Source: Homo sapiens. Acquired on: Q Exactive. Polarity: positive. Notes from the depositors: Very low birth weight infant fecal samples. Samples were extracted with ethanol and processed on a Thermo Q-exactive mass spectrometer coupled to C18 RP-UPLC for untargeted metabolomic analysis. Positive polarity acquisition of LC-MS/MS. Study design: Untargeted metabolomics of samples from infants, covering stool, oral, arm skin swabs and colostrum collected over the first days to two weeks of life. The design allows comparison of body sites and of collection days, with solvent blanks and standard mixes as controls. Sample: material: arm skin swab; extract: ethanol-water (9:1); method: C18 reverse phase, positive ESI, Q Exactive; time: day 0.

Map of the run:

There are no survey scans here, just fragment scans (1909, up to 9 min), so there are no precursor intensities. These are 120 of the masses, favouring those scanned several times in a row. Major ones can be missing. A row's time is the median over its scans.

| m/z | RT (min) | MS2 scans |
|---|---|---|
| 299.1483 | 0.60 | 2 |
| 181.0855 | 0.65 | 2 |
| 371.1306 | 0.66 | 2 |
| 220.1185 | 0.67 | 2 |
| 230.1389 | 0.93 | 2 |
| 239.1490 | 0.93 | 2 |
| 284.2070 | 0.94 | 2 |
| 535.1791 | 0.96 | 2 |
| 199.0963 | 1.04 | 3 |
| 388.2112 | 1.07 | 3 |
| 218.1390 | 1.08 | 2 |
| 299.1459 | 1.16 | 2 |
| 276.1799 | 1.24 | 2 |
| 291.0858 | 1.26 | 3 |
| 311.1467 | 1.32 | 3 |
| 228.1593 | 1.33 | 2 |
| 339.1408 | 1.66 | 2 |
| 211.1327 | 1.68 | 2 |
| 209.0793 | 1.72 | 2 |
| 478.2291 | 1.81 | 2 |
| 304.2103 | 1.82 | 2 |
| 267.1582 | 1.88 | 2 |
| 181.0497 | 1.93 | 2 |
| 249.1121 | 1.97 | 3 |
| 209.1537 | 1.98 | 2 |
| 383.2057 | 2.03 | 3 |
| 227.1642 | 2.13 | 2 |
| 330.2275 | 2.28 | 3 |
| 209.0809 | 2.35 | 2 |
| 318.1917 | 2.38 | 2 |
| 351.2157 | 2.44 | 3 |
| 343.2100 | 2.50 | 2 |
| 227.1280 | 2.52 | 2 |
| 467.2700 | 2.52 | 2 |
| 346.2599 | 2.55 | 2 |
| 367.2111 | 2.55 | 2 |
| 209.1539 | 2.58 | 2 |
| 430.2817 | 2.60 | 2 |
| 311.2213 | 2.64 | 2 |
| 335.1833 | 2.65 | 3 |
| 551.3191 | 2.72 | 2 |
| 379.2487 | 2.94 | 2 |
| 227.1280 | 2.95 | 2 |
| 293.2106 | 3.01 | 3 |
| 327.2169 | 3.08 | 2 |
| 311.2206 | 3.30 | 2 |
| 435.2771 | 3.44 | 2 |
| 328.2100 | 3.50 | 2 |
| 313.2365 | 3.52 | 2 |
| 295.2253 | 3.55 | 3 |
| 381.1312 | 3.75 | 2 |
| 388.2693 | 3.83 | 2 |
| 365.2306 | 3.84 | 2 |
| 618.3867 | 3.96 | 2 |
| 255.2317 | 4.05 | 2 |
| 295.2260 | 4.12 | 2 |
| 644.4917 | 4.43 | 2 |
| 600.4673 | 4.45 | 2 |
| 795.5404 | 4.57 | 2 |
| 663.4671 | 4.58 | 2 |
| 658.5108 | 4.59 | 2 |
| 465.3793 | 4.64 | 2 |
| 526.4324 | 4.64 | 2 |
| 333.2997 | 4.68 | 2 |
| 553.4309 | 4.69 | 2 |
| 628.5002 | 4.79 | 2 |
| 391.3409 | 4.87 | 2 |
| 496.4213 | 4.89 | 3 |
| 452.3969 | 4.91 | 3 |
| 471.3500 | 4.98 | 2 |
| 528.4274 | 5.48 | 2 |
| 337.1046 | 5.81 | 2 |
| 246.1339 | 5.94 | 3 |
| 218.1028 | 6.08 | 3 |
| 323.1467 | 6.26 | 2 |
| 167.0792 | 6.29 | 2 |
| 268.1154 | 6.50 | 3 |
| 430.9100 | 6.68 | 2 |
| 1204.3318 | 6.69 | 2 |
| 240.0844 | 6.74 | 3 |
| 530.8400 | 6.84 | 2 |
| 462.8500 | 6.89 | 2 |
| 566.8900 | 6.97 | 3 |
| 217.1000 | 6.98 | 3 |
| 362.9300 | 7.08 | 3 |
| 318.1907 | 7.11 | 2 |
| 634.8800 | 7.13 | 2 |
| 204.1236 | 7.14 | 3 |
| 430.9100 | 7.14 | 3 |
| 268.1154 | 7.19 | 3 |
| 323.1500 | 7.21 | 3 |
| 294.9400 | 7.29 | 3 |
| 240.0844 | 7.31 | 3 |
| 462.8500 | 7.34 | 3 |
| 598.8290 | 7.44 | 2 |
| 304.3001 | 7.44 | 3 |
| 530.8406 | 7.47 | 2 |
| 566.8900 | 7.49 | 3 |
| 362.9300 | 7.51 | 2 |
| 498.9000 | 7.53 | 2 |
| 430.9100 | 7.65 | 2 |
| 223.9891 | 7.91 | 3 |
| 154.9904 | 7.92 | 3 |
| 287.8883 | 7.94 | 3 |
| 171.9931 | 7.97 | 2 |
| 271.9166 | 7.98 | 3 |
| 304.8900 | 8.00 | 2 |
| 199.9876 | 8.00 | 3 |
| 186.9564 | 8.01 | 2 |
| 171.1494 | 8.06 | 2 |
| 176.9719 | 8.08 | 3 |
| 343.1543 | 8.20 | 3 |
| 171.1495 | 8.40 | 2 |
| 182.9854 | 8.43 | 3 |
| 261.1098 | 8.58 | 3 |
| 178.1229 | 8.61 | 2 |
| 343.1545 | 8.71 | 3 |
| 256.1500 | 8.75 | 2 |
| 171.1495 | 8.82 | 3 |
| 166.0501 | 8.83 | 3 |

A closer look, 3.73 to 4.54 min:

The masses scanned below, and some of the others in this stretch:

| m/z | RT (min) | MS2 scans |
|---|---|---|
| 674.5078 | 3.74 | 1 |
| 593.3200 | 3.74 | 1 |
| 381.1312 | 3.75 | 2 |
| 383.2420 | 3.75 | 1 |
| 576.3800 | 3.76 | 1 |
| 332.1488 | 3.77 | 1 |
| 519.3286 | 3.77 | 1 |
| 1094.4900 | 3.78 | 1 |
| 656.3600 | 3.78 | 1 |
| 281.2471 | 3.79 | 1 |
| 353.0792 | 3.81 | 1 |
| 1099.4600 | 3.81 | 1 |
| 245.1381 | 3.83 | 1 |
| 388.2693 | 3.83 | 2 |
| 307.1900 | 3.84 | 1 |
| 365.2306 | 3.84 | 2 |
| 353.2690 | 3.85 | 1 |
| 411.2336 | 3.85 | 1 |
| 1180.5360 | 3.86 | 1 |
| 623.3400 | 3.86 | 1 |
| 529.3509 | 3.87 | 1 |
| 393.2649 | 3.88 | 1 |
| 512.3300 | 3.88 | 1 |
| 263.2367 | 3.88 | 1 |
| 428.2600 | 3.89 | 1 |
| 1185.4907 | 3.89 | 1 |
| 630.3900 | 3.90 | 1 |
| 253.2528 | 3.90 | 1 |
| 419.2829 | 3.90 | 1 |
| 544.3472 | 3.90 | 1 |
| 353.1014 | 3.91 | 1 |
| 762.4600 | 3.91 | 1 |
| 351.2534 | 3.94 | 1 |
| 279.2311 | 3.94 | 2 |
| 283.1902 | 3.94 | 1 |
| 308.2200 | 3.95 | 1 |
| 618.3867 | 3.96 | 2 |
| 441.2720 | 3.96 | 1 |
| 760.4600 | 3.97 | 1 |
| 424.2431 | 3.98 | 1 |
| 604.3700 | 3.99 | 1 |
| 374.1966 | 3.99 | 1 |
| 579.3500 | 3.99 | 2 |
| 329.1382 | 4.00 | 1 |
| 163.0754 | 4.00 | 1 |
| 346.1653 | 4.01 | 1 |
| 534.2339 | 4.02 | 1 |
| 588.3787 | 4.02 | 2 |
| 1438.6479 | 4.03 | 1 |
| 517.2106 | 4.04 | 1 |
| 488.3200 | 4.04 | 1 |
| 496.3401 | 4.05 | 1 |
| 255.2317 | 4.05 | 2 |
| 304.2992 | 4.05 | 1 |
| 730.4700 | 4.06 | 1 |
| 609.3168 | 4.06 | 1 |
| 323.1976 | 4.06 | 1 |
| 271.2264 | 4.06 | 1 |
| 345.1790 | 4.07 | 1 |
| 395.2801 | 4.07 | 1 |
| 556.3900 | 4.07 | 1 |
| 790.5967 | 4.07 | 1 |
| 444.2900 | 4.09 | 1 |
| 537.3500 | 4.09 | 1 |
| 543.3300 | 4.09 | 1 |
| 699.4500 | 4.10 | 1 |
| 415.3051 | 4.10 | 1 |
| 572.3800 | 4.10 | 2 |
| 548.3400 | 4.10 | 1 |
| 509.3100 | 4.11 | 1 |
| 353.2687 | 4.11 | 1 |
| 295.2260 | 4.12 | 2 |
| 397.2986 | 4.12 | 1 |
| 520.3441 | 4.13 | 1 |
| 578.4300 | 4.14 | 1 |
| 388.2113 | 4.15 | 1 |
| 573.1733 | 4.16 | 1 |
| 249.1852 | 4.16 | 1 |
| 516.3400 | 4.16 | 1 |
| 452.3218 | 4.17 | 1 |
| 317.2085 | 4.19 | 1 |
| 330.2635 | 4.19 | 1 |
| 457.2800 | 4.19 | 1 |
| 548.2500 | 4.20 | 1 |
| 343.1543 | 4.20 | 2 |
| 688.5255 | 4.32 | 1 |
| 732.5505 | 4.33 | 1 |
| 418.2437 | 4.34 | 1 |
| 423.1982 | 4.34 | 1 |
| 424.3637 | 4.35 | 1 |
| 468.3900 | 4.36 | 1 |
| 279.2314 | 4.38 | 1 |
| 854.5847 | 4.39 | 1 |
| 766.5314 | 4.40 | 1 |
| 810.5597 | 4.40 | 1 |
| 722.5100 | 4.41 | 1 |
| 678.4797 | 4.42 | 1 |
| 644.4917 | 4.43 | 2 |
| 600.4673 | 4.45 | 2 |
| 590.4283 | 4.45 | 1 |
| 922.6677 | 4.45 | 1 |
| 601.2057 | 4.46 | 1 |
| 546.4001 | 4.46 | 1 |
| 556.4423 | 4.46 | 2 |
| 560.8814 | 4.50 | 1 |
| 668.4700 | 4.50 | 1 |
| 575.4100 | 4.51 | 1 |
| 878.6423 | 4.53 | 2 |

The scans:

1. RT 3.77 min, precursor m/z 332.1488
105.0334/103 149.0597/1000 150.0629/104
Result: [M+NH4]+ of C18H18O5; best candidate, uncertain: Diethylene glycol dibenzoate, O=C(OCCOCCOC(=O)c1ccccc1)c1ccccc1.
Possible structures for C18H18O5 [M+NH4]+ (probability):
  Diethylene glycol dibenzoate, O=C(OCCOCCOC(=O)c1ccccc1)c1ccccc1 (0.70)
  none of these (0.30)
Fragment ions:
  m/z 149.0597 C9H9O2+
  m/z 105.0334 C7H5O+

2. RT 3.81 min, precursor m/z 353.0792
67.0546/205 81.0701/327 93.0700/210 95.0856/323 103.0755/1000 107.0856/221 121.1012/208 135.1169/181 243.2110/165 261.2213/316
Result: Appears at about the same time as scan 1, and the two masses fit one molecule, C18H18O5, as [M+NH4]+ there and [M+K]+ here. Going by this scan only: Fragments with one fitting formula: 135.1169 C10H15+, 107.0856 C8H11+, 95.0856 C7H11+, 93.0700 C7H9+, 81.0701 C6H9+, 67.0546 C5H7+. Formula candidates: C15H17N2O6S+ 0.16. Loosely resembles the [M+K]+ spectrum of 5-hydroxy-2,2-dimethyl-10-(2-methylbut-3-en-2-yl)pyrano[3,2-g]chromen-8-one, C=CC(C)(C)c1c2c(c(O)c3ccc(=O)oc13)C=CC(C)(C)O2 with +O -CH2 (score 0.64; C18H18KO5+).

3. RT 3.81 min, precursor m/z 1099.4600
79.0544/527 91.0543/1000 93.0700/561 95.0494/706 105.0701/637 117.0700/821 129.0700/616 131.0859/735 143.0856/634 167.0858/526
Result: Fragments with one fitting formula: 143.0856 C11H11+, 131.0859 C10H11+, 129.0700 C10H9+, 117.0700 C9H9+, 105.0701 C8H9+, 93.0700 C7H9+, 91.0543 C7H7+, 79.0544 C6H7+. Commonly read as 91.0543 (benzyl or tropylium), though other structures fit.

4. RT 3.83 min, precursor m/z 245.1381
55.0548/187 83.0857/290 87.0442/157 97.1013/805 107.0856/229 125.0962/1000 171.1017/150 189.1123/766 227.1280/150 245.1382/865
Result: Ion formula C12H21O5+; adduct and structure open. Possibly formed in the source.
Fragment ions:
  m/z 245.1382 C12H21O5+ precursor
  m/z 227.1280 C12H19O4+ (loss of H2O)
  m/z 189.1123 C9H17O4+ (loss of C3H4O)
  m/z 171.1017 C9H15O3+ (loss of C3H6O2)
  m/z 107.0856 C8H11+
  m/z 97.1013 C7H13+
  m/z 87.0442 C4H7O2+
  m/z 83.0857 C6H11+
  m/z 55.0548 C4H7+

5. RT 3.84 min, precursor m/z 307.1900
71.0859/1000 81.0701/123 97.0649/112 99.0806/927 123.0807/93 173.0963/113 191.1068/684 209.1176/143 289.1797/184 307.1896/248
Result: Ion formula C18H27O4+; adduct and structure open.
Fragment ions:
  m/z 307.1896 C18H27O4+ precursor
  m/z 289.1797 C18H25O3+ (loss of H2O)
  m/z 209.1176 C12H17O3+ (loss of C6H10O)
  m/z 191.1068 C12H15O2+
  m/z 173.0963 C12H13O+
  m/z 99.0806 C6H11O+
  m/z 97.0649 C6H9O+
  m/z 81.0701 C6H9+
  m/z 71.0859 C5H11+

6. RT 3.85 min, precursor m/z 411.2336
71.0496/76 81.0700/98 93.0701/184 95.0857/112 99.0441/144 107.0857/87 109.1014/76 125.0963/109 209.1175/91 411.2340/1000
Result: C20H36NaO7+; most likely C20H36O7 as [M+Na]+. No structure assigned. This scan alone may not settle the call.
Fragment ions:
  m/z 411.2340 C20H36NaO7+ precursor
  m/z 209.1175 C12H17O3+
  m/z 109.1014 C8H13+
  m/z 107.0857 C8H11+
  m/z 99.0441 C5H7O2+
  m/z 95.0857 C7H11+
  m/z 93.0701 C7H9+
  m/z 81.0700 C6H9+
  m/z 71.0496 C4H7O+

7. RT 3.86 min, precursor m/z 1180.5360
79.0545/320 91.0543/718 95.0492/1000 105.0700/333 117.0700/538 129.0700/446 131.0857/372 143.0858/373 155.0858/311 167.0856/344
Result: Fragments with one fitting formula: 155.0858 C12H11+, 143.0858 C11H11+, 131.0857 C10H11+, 129.0700 C10H9+, 117.0700 C9H9+, 105.0700 C8H9+, 91.0543 C7H7+, 79.0545 C6H7+. Commonly read as 91.0543 (benzyl or tropylium), though other structures fit.

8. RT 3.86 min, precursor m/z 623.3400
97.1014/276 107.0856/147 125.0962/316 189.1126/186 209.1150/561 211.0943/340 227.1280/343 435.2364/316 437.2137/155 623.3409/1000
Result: C31H52NaO11+; most likely C31H52O11 as [M+Na]+. No structure assigned.
Fragment ions:
  m/z 623.3409 C31H52NaO11+ precursor
  m/z 437.2137 C21H34NaO8+
  m/z 227.1280 C12H19O4+
  m/z 211.0943 C9H16NaO4+
  m/z 209.1150 C10H18NaO3+
  m/z 189.1126 C9H17O4+
  m/z 107.0856 C8H11+
  m/z 97.1014 C7H13+

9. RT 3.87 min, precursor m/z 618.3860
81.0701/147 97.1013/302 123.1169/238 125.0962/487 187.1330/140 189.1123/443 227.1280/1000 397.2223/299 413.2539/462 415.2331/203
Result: Tentative composition C31H56NO11+.
Fragment ions:
  m/z 415.2331 C21H35O8+
  m/z 413.2539 C22H37O7+
  m/z 397.2223 C21H33O7+
  m/z 227.1280 C12H19O4+
  m/z 189.1123 C9H17O4+
  m/z 187.1330 C10H19O3+
  m/z 123.1169 C9H15+
  m/z 97.1013 C7H13+
  m/z 81.0701 C6H9+

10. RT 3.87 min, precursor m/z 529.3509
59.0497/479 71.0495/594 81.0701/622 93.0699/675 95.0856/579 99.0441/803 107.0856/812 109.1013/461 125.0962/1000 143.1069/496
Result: Tentative composition C32H49O6+.
Fragment ions:
  m/z 143.1069 C8H15O2+
  m/z 109.1013 C8H13+
  m/z 107.0856 C8H11+
  m/z 99.0441 C5H7O2+
  m/z 95.0856 C7H11+
  m/z 93.0699 C7H9+
  m/z 81.0701 C6H9+
  m/z 71.0495 C4H7O+
  m/z 59.0497 C3H7O+

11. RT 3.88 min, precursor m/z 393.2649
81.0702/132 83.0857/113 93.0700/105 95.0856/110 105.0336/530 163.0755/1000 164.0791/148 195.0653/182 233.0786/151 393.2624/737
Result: Tentative composition C23H37O5+. This scan alone may not settle the call.
Fragment ions:
  m/z 393.2624 C23H37O5+ precursor
  m/z 195.0653 C10H11O4+
  m/z 163.0755 C10H11O2+
  m/z 105.0336 C7H5O+
  m/z 95.0856 C7H11+
  m/z 93.0700 C7H9+
  m/z 83.0857 C6H11+
  m/z 81.0702 C6H9+

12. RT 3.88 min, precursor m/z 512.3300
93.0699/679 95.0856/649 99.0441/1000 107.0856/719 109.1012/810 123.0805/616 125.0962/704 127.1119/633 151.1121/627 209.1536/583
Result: Fragments with one fitting formula: 109.1012 C8H13+, 107.0856 C8H11+, 95.0856 C7H11+, 93.0699 C7H9+.

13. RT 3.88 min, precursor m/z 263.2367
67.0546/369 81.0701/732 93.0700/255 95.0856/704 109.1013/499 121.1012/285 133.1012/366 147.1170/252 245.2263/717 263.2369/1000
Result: Ion formula C18H31O+; adduct and structure open. Class: Fatty Acyls.
Fragment ions:
  m/z 263.2369 C18H31O+ precursor
  m/z 245.2263 C18H29+ (loss of H2O)
  m/z 147.1170 C11H15+
  m/z 133.1012 C10H13+
  m/z 109.1013 C8H13+
  m/z 95.0856 C7H11+
  m/z 93.0700 C7H9+
  m/z 81.0701 C6H9+
  m/z 67.0546 C5H7+

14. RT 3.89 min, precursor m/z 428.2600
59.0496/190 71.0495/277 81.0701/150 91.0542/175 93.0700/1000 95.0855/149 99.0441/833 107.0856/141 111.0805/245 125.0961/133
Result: Tentative composition C20H39NNaO7+. This ion alone may not settle the call.
Fragment ions:
  m/z 111.0805 C7H11O+
  m/z 107.0856 C8H11+
  m/z 99.0441 C5H7O2+
  m/z 95.0855 C7H11+
  m/z 93.0700 C7H9+
  m/z 91.0542 C7H7+
  m/z 81.0701 C6H9+
  m/z 71.0495 C4H7O+
  m/z 59.0496 C3H7O+

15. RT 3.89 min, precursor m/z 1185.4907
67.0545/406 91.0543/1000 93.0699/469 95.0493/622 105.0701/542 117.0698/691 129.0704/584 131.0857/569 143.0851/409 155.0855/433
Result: Fragments with one fitting formula: 155.0855 C12H11+, 143.0851 C11H11+, 131.0857 C10H11+, 129.0704 C10H9+, 117.0698 C9H9+, 105.0701 C8H9+, 93.0699 C7H9+, 91.0543 C7H7+, 67.0545 C5H7+. Commonly read as 91.0543 (benzyl or tropylium), though other structures fit.

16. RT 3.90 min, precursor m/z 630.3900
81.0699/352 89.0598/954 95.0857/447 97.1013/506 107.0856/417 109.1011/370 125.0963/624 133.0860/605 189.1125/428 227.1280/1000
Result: Fragments with one fitting formula: 109.1011 C8H13+, 107.0856 C8H11+, 97.1013 C7H13+, 95.0857 C7H11+, 89.0598 C4H9O2+, 81.0699 C6H9+. Commonly read as 89.0598 (polyethylene glycol unit), though other structures fit.

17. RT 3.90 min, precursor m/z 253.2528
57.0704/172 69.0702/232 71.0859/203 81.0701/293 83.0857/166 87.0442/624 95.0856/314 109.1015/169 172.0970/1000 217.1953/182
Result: Ion formula C17H33O+; adduct and structure open. This scan alone may not settle the call.

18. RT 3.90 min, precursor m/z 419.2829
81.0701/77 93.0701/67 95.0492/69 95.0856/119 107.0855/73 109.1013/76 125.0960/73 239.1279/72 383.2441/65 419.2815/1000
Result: Fragments with one fitting formula: 109.1013 C8H13+, 107.0855 C8H11+, 95.0856 C7H11+, 93.0701 C7H9+, 81.0701 C6H9+.

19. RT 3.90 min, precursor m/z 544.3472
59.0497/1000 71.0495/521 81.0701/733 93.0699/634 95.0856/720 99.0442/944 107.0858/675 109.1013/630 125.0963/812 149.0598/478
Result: C28H50NO9+; most likely C28H46O9 as [M+NH4]+. No structure assigned.
Fragment ions:
  m/z 149.0598 C9H9O2+
  m/z 109.1013 C8H13+
  m/z 107.0858 C8H11+
  m/z 99.0442 C5H7O2+
  m/z 95.0856 C7H11+
  m/z 93.0699 C7H9+
  m/z 81.0701 C6H9+
  m/z 71.0495 C4H7O+
  m/z 59.0497 C3H7O+

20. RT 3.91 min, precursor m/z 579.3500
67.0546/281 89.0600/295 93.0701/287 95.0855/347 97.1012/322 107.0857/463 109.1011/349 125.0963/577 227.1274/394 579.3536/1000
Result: Tentative composition C30H52NaO9+. This ion alone may not settle the call.
Fragment ions:
  m/z 579.3536 C30H52NaO9+ precursor
  m/z 227.1274 C12H19O4+
  m/z 109.1011 C8H13+
  m/z 107.0857 C8H11+
  m/z 97.1012 C7H13+
  m/z 95.0855 C7H11+
  m/z 93.0701 C7H9+
  m/z 89.0600 C4H9O2+
  m/z 67.0546 C5H7+

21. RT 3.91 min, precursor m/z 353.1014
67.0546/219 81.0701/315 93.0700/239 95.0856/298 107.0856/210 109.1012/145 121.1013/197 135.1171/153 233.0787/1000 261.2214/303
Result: Tentative composition C18H18NaO6+.
Fragment ions:
  m/z 233.0787 C11H14NaO4+
  m/z 135.1171 C10H15+
  m/z 109.1012 C8H13+
  m/z 107.0856 C8H11+
  m/z 95.0856 C7H11+
  m/z 93.0700 C7H9+
  m/z 81.0701 C6H9+
  m/z 67.0546 C5H7+

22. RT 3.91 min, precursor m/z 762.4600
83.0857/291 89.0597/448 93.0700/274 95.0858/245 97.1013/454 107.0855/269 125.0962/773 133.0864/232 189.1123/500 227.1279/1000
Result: Fragments with one fitting formula: 107.0855 C8H11+, 97.1013 C7H13+, 95.0858 C7H11+, 93.0700 C7H9+, 89.0597 C4H9O2+, 83.0857 C6H11+. Commonly read as 89.0597 (polyethylene glycol unit), though other structures fit.

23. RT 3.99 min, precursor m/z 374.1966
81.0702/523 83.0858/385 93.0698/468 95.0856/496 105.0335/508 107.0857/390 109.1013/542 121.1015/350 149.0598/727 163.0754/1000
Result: C21H28NO5+; most likely C21H24O5 as [M+NH4]+. No structure assigned.
Fragment ions:
  m/z 163.0754 C10H11O2+
  m/z 149.0598 C9H9O2+
  m/z 109.1013 C8H13+
  m/z 107.0857 C8H11+
  m/z 105.0335 C7H5O+
  m/z 95.0856 C7H11+
  m/z 93.0698 C7H9+
  m/z 83.0858 C6H11+
  m/z 81.0702 C6H9+

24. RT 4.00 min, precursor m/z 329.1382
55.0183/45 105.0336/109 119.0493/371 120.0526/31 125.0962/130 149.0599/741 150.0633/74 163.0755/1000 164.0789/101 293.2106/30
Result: [M+H]+ of C19H20O5; best candidate, uncertain: 2-(2-benzoyloxyethoxy)ethyl 4-methylbenzoate, Cc1ccc(C(=O)OCCOCCOC(=O)c2ccccc2)cc1. Class: Benzene and substituted derivatives.
Possible structures for C19H20O5 [M+H]+ (probability):
  2-(2-benzoyloxyethoxy)ethyl 4-methylbenzoate, Cc1ccc(C(=O)OCCOCCOC(=O)c2ccccc2)cc1 (0.60)
  none of these (0.40)
Fragment ions:
  m/z 163.0755 C10H11O2+
  m/z 149.0599 C9H9O2+
  m/z 119.0493 C8H7O+
  m/z 105.0336 C7H5O+
  m/z 55.0183 C3H3O+

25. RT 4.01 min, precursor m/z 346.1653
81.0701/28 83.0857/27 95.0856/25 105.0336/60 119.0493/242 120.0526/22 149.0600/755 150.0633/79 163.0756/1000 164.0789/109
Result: Appears at about the same time as scan 24, and the two masses fit one molecule, C19H20O5, as [M+H]+ there and [M+NH4]+ here. [M+NH4]+ of C19H20O5; a weak lead is 2-(2-benzoyloxyethoxy)ethyl 4-methylbenzoate, Cc1ccc(C(=O)OCCOCCOC(=O)c2ccccc2)cc1 or something close to it. Class: Benzene and substituted derivatives.
Possible structures for C19H20O5 [M+NH4]+ (probability):
  2-(2-benzoyloxyethoxy)ethyl 4-methylbenzoate, Cc1ccc(C(=O)OCCOCCOC(=O)c2ccccc2)cc1 (0.39)
  Cc1cccc(C(=O)OCCOCCOC(=O)c2ccccc2)c1 (in silico) (0.04)
  none of these (0.57)
Fragment ions:
  m/z 163.0756 C10H11O2+
  m/z 149.0600 C9H9O2+
  m/z 119.0493 C8H7O+
  m/z 105.0336 C7H5O+

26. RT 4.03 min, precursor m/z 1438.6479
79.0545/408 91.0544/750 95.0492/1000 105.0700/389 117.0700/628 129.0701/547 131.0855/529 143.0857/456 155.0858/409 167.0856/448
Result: Fragments with one fitting formula: 155.0858 C12H11+, 143.0857 C11H11+, 131.0855 C10H11+, 129.0701 C10H9+, 117.0700 C9H9+, 105.0700 C8H9+, 91.0544 C7H7+, 79.0545 C6H7+. Commonly read as 91.0544 (benzyl or tropylium), though other structures fit.

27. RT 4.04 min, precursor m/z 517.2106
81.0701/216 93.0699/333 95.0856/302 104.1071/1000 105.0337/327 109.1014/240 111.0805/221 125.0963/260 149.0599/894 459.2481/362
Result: Fragments with one fitting formula: 109.1014 C8H13+, 104.1071 C5H14NO+, 95.0856 C7H11+, 93.0699 C7H9+, 81.0701 C6H9+. Commonly read as 104.1071 (choline), though other structures fit.

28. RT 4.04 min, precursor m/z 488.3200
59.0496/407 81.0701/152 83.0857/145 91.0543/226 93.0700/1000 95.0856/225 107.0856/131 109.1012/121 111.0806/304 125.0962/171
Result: Tentative composition C25H46NO8+. This ion alone may not settle the call.
Fragment ions:
  m/z 111.0806 C7H11O+
  m/z 109.1012 C8H13+
  m/z 107.0856 C8H11+
  m/z 95.0856 C7H11+
  m/z 93.0700 C7H9+
  m/z 91.0543 C7H7+
  m/z 83.0857 C6H11+
  m/z 81.0701 C6H9+
  m/z 59.0496 C3H7O+

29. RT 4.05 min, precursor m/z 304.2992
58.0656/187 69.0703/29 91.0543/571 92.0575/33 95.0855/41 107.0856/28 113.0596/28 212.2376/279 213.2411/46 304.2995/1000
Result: [M]+ of C21H38N; a weak lead is Benzododecinium, CCCCCCCCCCCC[N+](C)(C)Cc1ccccc1 or something close to it. Class: Benzene and substituted derivatives.
Fragment ions:
  m/z 304.2995 C21H38N+ precursor
  m/z 212.2376 C14H30N+ (loss of C7H8)
  m/z 107.0856 C8H11+
  m/z 95.0855 C7H11+
  m/z 91.0543 C7H7+
  m/z 69.0703 C5H9+
  m/z 58.0656 C3H8N+

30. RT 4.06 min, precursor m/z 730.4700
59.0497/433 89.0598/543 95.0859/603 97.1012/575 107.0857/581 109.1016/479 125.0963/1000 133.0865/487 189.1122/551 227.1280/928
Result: Fragments with one fitting formula: 133.0865 C6H13O3+, 109.1016 C8H13+, 107.0857 C8H11+, 97.1012 C7H13+, 95.0859 C7H11+, 89.0598 C4H9O2+, 59.0497 C3H7O+. Commonly read as 133.0865 (polyethylene glycol unit), 89.0598 (polyethylene glycol unit), though other structures fit. Formula candidates: C38H68NO12+ 0.09.

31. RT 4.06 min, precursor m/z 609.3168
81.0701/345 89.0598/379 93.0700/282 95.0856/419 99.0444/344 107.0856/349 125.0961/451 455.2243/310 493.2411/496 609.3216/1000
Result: Fragments with one fitting formula: 107.0856 C8H11+, 95.0856 C7H11+, 93.0700 C7H9+, 89.0598 C4H9O2+, 81.0701 C6H9+. Commonly read as 89.0598 (polyethylene glycol unit), though other structures fit.

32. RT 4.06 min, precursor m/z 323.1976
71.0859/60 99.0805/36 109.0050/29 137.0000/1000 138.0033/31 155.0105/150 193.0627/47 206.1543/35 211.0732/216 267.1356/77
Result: [M+H]+ of C15H31O5P, probably butyl 3-dibutoxyphosphorylpropanoate, CCCCOC(=O)CCP(=O)(OCCCC)OCCCC. Class: Organic phosphonic acids and derivatives.
Possible structures for C15H31O5P [M+H]+ (probability):
  butyl 3-dibutoxyphosphorylpropanoate, CCCCOC(=O)CCP(=O)(OCCCC)OCCCC (0.72)
  none of these (0.28)
Fragment ions:
  m/z 267.1356 C11H24O5P+ (loss of C4H8)
  m/z 211.0732 C7H16O5P+
  m/z 193.0627 C7H14O4P+
  m/z 155.0105 C3H8O5P+
  m/z 137.0000 C3H6O4P+
  m/z 71.0859 C5H11+

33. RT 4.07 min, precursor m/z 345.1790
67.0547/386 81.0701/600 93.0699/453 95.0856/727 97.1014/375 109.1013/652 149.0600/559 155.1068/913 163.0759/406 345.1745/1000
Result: Appears at about the same time as scan 32, and together they fit one molecule, C15H31O5P, as [M+H]+ there and [M+Na]+ here. From this scan alone: Fragments with one fitting formula: 109.1013 C8H13+, 97.1014 C7H13+, 95.0856 C7H11+, 93.0699 C7H9+, 81.0701 C6H9+, 67.0547 C5H7+. Formula candidates: C19H25N2O4+ 0.10.

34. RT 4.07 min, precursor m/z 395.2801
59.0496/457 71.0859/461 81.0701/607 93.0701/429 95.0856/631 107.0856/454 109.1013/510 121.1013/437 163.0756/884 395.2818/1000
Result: Ion formula C23H39O5+; adduct and structure open. This scan alone may not settle the call.
Fragment ions:
  m/z 395.2818 C23H39O5+ precursor
  m/z 163.0756 C10H11O2+
  m/z 109.1013 C8H13+
  m/z 107.0856 C8H11+
  m/z 95.0856 C7H11+
  m/z 93.0701 C7H9+
  m/z 81.0701 C6H9+
  m/z 71.0859 C5H11+
  m/z 59.0496 C3H7O+

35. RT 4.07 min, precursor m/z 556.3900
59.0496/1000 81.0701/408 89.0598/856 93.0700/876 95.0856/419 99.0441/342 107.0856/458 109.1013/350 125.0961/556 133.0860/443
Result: Fragments with one fitting formula: 109.1013 C8H13+, 107.0856 C8H11+, 95.0856 C7H11+, 93.0700 C7H9+, 89.0598 C4H9O2+, 81.0701 C6H9+, 59.0496 C3H7O+. Commonly read as 89.0598 (polyethylene glycol unit), though other structures fit.

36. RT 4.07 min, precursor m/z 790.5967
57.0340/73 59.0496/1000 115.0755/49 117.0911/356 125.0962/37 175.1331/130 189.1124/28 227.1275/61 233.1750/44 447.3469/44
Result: Fragments with one fitting formula: 59.0496 C3H7O+, 57.0340 C3H5O+.

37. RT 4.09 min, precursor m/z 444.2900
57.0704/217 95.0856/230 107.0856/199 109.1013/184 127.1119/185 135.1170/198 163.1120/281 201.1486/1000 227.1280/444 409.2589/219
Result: Fragments with one fitting formula: 135.1170 C10H15+, 109.1013 C8H13+, 107.0856 C8H11+, 95.0856 C7H11+, 57.0704 C4H9+.

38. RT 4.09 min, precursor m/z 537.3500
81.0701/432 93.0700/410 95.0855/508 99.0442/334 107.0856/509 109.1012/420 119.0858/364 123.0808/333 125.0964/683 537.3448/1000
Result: Fragments with one fitting formula: 119.0858 C9H11+, 109.1012 C8H13+, 107.0856 C8H11+, 95.0855 C7H11+, 93.0700 C7H9+, 81.0701 C6H9+.

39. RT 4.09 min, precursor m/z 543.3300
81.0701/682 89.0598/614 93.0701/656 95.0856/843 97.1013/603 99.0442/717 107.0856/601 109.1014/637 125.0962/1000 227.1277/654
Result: Tentative composition C30H48NaO7+. This ion alone may not settle the call.
Fragment ions:
  m/z 227.1277 C12H19O4+
  m/z 109.1014 C8H13+
  m/z 107.0856 C8H11+
  m/z 99.0442 C5H7O2+
  m/z 97.1013 C7H13+
  m/z 95.0856 C7H11+
  m/z 93.0701 C7H9+
  m/z 81.0701 C6H9+

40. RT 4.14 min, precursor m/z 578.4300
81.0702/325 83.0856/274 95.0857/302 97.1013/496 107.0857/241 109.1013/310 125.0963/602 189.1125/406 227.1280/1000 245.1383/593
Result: C30H60NO9+; most likely C30H56O9 as [M+NH4]+. No structure assigned. Class: Fatty Acyls.
Fragment ions:
  m/z 245.1383 C12H21O5+
  m/z 227.1280 C12H19O4+
  m/z 189.1125 C9H17O4+
  m/z 109.1013 C8H13+
  m/z 107.0857 C8H11+
  m/z 97.1013 C7H13+
  m/z 95.0857 C7H11+
  m/z 83.0856 C6H11+
  m/z 81.0702 C6H9+

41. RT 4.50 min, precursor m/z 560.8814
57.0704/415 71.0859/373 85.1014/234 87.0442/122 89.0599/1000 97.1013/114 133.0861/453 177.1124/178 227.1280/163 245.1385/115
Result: Fragments with one fitting formula: 97.1013 C7H13+, 89.0599 C4H9O2+, 87.0442 C4H7O2+, 85.1014 C6H13+, 71.0859 C5H11+, 57.0704 C4H9+. Commonly read as 89.0599 (polyethylene glycol unit), though other structures fit.

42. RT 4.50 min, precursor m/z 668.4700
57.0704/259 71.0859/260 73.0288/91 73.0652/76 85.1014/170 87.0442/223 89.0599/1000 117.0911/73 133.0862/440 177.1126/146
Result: Fragments with one fitting formula: 89.0599 C4H9O2+, 87.0442 C4H7O2+, 85.1014 C6H13+, 73.0288 C3H5O2+, 71.0859 C5H11+, 57.0704 C4H9+. Commonly read as 89.0599 (polyethylene glycol unit), though other structures fit. Formula candidates: C37H66NO9+ 0.18.

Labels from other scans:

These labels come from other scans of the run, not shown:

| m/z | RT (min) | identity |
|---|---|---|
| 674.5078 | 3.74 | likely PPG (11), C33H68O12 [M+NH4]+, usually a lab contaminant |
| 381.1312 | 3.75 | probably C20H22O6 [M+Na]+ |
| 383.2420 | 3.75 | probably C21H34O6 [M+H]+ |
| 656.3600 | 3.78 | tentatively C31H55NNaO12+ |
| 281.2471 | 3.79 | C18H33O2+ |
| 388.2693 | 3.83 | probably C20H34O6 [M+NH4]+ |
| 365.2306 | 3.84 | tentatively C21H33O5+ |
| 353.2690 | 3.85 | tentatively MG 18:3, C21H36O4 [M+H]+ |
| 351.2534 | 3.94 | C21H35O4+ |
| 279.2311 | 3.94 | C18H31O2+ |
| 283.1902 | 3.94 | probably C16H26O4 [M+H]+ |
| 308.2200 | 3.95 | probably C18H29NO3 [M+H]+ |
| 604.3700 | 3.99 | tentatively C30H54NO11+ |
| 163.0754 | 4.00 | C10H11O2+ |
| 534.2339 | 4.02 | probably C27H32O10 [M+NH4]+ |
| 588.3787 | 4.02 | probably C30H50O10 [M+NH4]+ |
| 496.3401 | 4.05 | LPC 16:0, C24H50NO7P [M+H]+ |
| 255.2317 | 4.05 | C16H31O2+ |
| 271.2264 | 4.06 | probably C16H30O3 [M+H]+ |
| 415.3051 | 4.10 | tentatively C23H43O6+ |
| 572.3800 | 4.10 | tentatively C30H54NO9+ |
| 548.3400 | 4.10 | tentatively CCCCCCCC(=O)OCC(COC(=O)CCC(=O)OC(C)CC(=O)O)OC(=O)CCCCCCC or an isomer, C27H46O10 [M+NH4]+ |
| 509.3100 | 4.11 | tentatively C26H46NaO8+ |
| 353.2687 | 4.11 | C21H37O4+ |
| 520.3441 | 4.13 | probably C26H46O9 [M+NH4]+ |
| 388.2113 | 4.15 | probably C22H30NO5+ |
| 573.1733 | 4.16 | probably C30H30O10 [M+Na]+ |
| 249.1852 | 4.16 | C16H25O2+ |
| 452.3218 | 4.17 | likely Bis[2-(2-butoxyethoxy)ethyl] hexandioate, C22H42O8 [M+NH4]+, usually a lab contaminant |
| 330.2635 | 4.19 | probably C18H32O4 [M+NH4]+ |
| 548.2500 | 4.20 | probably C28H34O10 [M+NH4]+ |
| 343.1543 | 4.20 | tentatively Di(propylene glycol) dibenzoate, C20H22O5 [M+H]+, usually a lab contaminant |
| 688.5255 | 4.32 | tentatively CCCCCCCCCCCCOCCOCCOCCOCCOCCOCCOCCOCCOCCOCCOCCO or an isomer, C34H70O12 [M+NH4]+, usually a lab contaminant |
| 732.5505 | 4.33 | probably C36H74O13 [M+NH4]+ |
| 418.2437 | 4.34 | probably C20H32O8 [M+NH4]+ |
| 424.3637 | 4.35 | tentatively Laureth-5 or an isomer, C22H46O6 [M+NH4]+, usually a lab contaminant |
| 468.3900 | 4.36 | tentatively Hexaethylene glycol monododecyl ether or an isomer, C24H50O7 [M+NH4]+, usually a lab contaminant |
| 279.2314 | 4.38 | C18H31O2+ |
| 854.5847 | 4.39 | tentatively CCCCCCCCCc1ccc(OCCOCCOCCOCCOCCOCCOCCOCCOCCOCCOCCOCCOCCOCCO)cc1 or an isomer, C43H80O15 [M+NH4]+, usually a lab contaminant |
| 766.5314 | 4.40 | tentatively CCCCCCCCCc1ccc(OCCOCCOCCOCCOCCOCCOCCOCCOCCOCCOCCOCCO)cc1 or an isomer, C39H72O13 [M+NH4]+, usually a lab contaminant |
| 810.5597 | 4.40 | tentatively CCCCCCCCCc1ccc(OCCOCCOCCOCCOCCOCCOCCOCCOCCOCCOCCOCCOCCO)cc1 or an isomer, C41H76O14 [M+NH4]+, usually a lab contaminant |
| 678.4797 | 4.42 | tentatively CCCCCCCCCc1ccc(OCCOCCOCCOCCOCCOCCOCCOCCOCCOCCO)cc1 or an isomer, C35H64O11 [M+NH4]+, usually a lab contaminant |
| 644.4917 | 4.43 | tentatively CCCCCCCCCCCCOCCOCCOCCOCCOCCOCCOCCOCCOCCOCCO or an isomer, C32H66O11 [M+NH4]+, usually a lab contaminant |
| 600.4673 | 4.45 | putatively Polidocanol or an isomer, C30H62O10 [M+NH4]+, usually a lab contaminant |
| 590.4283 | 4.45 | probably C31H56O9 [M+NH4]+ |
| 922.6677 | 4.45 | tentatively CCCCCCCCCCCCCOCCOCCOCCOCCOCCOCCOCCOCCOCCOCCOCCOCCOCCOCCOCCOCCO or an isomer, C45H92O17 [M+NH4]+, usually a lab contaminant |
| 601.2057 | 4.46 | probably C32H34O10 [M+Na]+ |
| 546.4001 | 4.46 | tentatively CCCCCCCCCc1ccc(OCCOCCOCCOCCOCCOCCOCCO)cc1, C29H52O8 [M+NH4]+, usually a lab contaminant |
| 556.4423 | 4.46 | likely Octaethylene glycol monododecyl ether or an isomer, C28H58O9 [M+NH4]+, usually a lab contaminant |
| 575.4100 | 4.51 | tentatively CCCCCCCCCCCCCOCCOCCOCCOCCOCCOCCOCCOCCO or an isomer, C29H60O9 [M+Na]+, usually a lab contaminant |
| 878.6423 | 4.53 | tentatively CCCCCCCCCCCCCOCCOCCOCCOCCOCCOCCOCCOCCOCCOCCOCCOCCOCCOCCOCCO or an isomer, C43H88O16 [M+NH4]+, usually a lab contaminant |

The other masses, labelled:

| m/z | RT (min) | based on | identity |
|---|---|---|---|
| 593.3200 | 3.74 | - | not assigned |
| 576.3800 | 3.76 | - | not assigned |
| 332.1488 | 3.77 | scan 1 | tentatively Diethylene glycol dibenzoate, C18H18O5 [M+NH4]+, usually a lab contaminant |
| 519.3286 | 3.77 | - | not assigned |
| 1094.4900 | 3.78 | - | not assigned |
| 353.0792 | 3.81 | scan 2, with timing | probably [M+K]+ of the molecule that gives 332.1488 (tentatively Diethylene glycol dibenzoate), usually a lab contaminant |
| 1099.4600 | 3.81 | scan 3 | not assigned |
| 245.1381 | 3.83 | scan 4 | C12H21O5+ |
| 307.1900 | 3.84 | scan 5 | C18H27O4+ |
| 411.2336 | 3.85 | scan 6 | probably C20H36O7 [M+Na]+ |
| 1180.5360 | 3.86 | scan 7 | not assigned |
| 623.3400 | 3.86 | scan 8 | probably C31H52O11 [M+Na]+ |
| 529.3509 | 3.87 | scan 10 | tentatively C32H49O6+ |
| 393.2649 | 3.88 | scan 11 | tentatively C23H37O5+ |
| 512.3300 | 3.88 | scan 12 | not assigned |
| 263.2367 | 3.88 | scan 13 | C18H31O+ |
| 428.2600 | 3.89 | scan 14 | tentatively C20H39NNaO7+ |
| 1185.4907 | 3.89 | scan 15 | not assigned |
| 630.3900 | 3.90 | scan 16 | not assigned |
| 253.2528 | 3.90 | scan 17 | probably C17H33O+ |
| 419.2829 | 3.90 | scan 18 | not assigned |
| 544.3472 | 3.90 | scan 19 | probably C28H46O9 [M+NH4]+ |
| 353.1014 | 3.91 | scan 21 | tentatively C18H18NaO6+ |
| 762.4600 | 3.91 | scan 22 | not assigned |
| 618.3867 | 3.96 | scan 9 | tentatively C31H56NO11+ |
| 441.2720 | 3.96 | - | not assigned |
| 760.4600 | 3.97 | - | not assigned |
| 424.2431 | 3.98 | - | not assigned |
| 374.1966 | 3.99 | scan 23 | probably C21H24O5 [M+NH4]+ |
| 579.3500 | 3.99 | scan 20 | tentatively C30H52NaO9+ |
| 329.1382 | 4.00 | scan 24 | tentatively 2-(2-benzoyloxyethoxy)ethyl 4-methylbenzoate, C19H20O5 [M+H]+, usually a lab contaminant |
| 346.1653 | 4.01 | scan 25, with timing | probably [M+NH4]+ of the molecule that gives 329.1382 (tentatively 2-(2-benzoyloxyethoxy)ethyl 4-methylbenzoate), usually a lab contaminant |
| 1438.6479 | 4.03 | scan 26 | not assigned |
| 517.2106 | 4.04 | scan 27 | not assigned |
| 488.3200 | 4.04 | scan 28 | tentatively C25H46NO8+ |
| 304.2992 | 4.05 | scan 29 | tentatively Benzododecinium or an isomer, C21H38N [M]+, usually a lab contaminant |
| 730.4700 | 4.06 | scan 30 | not assigned |
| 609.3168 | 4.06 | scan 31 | not assigned |
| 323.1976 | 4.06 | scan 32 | likely butyl 3-dibutoxyphosphorylpropanoate, C15H31O5P [M+H]+, usually a lab contaminant |
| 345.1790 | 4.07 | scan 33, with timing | probably [M+Na]+ of the molecule that gives 323.1976 (likely butyl 3-dibutoxyphosphorylpropanoate), usually a lab contaminant |
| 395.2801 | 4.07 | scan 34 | probably C23H39O5+ |
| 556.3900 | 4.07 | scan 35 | not assigned |
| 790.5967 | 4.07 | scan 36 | not assigned |
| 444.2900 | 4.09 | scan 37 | not assigned |
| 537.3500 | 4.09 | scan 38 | not assigned |
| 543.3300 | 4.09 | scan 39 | tentatively C30H48NaO7+ |
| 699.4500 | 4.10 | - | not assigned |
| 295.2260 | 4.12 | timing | probably [M+H-H2O]+ of the molecule that gives 330.2635 (C18H32O4) |
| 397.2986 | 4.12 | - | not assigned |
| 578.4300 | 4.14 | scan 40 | probably C30H56O9 [M+NH4]+ |
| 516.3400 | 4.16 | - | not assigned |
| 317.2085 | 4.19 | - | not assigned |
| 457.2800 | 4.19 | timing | probably [M+Na]+ of the molecule that gives 452.3218 (likely Bis[2-(2-butoxyethoxy)ethyl] hexandioate), usually a lab contaminant |
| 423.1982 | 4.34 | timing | probably [M+Na]+ of the molecule that gives 418.2437 (C20H32O8) |
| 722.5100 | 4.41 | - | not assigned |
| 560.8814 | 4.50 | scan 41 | not assigned |
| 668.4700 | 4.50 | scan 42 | not assigned |

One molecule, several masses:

- At 3.77 min, 2 masses probably come from one molecule, tentatively Diethylene glycol dibenzoate (C18H18O5), usually a lab contaminant: 332.1488 [M+NH4]+ and 353.0792 [M+K]+.
- At 4.00 min, 2 masses probably come from one molecule, tentatively 2-(2-benzoyloxyethoxy)ethyl 4-methylbenzoate (C19H20O5), usually a lab contaminant: 329.1382 [M+H]+ and 346.1653 [M+NH4]+.
- At 4.06 min, 2 masses probably come from one molecule, likely butyl 3-dibutoxyphosphorylpropanoate (C15H31O5P), usually a lab contaminant: 323.1976 [M+H]+ and 345.1790 [M+Na]+.
- At 4.17 min, 2 masses probably come from one molecule, likely Bis[2-(2-butoxyethoxy)ethyl] hexandioate (C22H42O8), usually a lab contaminant: 452.3218 [M+NH4]+ and 457.2800 [M+Na]+.
- At 4.19 min, 2 masses probably come from one molecule, C18H32O4: 330.2635 [M+NH4]+ and 295.2260 [M+H-H2O]+.
- At 4.34 min, 2 masses probably come from one molecule, C20H32O8: 418.2437 [M+NH4]+ and 423.1982 [M+Na]+.